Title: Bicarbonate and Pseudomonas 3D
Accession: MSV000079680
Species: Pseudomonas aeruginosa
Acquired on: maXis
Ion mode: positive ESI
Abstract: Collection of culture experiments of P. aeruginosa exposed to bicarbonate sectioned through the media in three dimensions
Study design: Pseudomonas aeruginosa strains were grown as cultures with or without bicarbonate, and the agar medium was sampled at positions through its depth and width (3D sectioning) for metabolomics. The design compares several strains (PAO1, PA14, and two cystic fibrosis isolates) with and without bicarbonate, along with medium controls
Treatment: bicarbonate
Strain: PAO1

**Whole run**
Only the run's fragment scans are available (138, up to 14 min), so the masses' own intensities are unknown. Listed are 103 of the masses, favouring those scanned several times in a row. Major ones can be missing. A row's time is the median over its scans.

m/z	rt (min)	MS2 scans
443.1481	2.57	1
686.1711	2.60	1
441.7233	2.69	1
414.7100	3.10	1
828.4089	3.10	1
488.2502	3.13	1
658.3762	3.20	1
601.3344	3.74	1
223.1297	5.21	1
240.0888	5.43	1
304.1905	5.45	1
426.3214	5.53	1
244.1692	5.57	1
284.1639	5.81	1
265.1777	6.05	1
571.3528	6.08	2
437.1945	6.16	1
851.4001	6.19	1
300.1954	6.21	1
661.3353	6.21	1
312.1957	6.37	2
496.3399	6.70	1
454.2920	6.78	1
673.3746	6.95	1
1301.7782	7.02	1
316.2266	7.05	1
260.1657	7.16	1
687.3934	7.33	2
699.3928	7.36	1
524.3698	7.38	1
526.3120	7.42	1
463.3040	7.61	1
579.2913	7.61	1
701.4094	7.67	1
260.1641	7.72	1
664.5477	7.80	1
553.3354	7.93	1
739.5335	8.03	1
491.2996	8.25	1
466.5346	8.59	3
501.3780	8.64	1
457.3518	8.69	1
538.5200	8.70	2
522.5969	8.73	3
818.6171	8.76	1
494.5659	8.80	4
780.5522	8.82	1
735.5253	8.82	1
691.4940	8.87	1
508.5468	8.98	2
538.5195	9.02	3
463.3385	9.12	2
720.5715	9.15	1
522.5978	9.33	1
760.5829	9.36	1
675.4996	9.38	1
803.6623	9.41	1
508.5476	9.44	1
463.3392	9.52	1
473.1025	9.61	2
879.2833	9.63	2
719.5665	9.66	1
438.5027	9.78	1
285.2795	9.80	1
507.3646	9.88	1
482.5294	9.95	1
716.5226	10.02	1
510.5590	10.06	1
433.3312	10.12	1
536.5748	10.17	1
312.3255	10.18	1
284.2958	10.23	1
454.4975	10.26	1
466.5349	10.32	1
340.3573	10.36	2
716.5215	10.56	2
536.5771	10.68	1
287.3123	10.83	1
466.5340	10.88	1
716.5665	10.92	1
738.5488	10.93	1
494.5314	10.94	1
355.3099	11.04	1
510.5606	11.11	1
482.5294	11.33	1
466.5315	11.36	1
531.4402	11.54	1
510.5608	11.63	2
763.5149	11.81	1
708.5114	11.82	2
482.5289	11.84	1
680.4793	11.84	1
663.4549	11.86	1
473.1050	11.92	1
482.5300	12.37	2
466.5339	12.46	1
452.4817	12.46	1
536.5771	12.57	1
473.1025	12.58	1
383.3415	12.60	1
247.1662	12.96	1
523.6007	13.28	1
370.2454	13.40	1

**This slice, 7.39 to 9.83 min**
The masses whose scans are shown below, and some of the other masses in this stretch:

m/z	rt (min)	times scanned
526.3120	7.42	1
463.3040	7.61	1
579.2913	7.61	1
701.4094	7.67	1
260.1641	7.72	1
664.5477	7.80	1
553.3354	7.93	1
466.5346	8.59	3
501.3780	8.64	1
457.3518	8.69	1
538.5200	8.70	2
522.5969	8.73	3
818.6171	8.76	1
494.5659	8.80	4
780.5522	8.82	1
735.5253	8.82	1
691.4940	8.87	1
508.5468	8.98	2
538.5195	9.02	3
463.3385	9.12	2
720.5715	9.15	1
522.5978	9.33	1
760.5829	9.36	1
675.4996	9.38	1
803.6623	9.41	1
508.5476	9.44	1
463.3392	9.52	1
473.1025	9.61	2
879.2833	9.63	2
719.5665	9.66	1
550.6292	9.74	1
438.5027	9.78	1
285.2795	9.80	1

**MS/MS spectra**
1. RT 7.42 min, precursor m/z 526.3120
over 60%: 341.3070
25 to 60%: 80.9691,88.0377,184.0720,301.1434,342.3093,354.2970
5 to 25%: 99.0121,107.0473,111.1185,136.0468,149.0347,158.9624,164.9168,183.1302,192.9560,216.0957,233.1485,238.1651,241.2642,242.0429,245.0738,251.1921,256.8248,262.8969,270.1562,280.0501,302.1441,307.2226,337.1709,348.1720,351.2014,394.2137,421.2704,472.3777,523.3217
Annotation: Ion formula probably C24H49NO9P+. This scan alone may not settle the call.

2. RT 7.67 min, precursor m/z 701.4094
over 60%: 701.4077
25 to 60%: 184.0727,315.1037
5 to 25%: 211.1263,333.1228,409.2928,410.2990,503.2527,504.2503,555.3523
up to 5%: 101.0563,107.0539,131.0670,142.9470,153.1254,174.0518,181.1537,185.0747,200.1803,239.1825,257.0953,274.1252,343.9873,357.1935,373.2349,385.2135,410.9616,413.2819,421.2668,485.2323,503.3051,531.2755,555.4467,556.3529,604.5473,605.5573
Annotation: Losses from the precursor: C6H10O4 to 555.3523. Formula: undetermined. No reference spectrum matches.

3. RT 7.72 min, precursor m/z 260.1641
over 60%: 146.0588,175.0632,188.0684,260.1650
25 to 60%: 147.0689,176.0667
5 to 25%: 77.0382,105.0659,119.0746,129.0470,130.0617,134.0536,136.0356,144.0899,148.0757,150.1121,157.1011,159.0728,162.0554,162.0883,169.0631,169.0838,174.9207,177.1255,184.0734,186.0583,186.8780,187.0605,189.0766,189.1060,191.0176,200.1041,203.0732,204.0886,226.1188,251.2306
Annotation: Likely formula C16H21NO2 ([M+H]+, ion C16H22NO2+). Some main peaks are unassigned, so the spectrum may be mixed.

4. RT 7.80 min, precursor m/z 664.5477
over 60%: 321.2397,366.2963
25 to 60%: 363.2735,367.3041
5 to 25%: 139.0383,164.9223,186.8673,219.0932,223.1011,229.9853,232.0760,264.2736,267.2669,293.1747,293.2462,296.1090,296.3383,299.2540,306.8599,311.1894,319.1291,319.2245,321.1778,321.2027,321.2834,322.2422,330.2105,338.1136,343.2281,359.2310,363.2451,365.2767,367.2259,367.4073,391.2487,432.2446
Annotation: Ion formula probably C40H74NO6+. This scan alone may not settle the call.

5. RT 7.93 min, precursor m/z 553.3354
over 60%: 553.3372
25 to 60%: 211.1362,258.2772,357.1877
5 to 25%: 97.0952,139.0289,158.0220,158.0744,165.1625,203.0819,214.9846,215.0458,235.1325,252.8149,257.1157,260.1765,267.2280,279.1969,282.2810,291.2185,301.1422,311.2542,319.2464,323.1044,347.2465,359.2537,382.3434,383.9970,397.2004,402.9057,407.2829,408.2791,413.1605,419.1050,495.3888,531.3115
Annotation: Ion formula C28H50NaO9+; adduct and structure open. This scan alone may not settle the call.

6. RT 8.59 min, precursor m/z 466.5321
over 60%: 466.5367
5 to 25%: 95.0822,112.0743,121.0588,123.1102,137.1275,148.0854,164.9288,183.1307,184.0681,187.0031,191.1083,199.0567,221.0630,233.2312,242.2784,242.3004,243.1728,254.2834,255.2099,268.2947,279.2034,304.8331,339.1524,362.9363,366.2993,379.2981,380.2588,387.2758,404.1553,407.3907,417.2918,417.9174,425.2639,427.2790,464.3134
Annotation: Ion formula probably C32H68N+. This scan alone may not settle the call. Some main peaks are unassigned, so the spectrum may be mixed.

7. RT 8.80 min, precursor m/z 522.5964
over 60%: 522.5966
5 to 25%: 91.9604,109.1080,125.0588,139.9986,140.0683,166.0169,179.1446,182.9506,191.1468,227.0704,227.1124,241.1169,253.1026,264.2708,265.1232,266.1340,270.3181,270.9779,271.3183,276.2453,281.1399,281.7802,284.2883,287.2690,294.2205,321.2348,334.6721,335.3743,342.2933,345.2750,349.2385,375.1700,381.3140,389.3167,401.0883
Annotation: Ion formula probably C36H76N+.

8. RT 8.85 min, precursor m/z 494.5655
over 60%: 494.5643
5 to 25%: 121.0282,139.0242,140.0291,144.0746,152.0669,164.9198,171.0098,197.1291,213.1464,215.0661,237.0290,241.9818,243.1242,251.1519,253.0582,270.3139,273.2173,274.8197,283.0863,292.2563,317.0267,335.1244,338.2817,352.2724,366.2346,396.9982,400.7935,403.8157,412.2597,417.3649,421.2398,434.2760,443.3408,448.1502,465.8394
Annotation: Ion formula probably C34H72N+.

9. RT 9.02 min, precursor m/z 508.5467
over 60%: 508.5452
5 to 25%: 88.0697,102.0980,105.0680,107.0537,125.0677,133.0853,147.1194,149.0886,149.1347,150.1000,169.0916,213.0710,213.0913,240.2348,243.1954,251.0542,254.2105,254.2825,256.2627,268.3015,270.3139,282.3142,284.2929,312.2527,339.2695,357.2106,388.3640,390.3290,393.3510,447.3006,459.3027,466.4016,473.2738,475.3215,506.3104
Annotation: Ion formula probably C34H70NO+. This scan alone may not settle the call.

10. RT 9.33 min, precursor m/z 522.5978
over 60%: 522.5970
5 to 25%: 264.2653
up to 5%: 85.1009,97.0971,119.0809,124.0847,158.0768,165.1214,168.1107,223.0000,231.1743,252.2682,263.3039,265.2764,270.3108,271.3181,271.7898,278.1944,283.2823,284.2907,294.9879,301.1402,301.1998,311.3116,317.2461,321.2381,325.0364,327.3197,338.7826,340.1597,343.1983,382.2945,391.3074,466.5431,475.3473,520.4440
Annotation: Ion formula probably C36H76N+.

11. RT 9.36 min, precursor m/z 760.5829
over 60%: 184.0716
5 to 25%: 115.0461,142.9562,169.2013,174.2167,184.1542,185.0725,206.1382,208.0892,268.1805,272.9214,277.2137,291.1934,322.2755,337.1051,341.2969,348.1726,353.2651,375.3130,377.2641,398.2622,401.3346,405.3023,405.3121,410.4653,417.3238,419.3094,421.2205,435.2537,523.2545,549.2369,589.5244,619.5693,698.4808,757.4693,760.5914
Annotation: Ion formula probably C42H83NO8P+. Likely class: Glycerophospholipids.
Annotated peaks:
- 184.0716: C5H15NO4P+
- 206.1382: C9H20NO4+
- 277.2137: C18H29O2+
- 291.1934: C18H27O3+
- 322.2755: C20H36NO2+
- 619.5693: C40H75O4+
- 760.5914: C42H83NO8P+ (precursor)

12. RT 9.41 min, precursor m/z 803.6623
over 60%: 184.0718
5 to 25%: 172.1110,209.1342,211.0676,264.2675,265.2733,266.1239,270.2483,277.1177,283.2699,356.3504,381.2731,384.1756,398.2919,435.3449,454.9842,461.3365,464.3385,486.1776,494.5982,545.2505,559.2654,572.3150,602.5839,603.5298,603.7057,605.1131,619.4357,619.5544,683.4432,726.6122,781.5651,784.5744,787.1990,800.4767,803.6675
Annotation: Ion formula probably C45H92N2O7P+.
Annotated peaks:
- 172.1110: C12H14N+
- 184.0718: C5H15NO4P+
- 264.2675: C18H34N+
- 356.3504: C22H46NO2+
- 461.3365: C25H50O5P+
- 602.5839: C40H76NO2+
- 726.6122: C43H85NO5P+ loss of C2H7NO2
- 803.6675: C45H92N2O7P+ (precursor)

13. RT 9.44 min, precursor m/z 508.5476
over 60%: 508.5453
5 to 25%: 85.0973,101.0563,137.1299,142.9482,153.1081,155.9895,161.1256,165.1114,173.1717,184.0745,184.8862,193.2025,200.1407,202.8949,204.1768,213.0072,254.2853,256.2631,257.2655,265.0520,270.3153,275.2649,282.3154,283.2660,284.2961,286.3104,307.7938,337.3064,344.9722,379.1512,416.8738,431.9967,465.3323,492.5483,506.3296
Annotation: Candidate ion formulas, none certain: C34H70NO+, score 0.48. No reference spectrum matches.

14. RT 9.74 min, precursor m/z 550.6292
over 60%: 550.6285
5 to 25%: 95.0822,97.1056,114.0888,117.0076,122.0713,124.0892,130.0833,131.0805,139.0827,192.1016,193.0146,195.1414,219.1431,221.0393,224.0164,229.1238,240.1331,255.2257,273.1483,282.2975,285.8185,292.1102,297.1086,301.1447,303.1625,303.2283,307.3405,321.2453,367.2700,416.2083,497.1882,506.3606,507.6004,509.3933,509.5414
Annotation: Ion formula probably C38H80N+. Some main peaks are unassigned, so the spectrum may be mixed.

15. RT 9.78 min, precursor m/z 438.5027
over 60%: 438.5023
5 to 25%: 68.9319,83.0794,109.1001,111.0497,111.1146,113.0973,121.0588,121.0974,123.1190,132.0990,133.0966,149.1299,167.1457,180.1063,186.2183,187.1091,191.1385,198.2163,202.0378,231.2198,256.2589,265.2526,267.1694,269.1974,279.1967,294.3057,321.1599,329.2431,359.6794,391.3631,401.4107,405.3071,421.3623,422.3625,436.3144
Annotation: Ion formula probably C30H64N+. This scan alone may not settle the call. Some main peaks are unassigned, so the spectrum may be mixed.

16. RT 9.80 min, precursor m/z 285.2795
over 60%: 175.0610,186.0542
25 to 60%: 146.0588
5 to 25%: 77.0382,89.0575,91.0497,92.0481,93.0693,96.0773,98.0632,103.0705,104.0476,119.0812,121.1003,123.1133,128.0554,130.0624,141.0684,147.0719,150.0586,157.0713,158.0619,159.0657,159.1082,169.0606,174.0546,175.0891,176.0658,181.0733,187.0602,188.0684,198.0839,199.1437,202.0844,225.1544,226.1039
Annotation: Fragments with one fitting formula: 77.0382 C6H5+. Formula: undetermined. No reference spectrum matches.

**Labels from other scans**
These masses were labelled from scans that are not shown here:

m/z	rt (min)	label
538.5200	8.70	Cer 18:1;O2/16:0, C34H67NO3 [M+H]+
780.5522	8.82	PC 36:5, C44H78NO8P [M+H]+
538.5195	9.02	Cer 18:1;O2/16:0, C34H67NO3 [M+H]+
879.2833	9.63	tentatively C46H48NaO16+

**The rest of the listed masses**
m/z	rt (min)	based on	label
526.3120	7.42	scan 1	tentatively C24H49NO9P+
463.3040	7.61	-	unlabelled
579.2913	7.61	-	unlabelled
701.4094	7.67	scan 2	unlabelled
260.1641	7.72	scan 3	probably C16H21NO2 [M+H]+ (the spectrum may be mixed)
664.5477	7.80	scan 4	tentatively C40H74NO6+
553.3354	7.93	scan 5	probably C28H50NaO9+
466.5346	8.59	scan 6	tentatively C32H68N+ (the spectrum may be mixed)
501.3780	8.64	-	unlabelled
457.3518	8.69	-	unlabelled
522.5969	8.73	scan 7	tentatively C36H76N+
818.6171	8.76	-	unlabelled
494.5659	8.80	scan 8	tentatively C34H72N+
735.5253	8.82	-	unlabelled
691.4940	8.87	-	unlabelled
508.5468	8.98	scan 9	tentatively C34H70NO+
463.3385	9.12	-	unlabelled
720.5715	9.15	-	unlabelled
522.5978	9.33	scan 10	tentatively C36H76N+
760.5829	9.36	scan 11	tentatively C42H83NO8P+
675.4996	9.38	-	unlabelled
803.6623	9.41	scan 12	tentatively C45H92N2O7P+
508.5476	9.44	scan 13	unlabelled
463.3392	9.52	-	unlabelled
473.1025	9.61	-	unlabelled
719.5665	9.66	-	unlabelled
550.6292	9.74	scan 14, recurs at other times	tentatively C38H80N+ (the spectrum may be mixed) (perhaps background, or a peak's tail)
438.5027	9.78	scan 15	tentatively C30H64N+ (the spectrum may be mixed)
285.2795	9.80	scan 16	unlabelled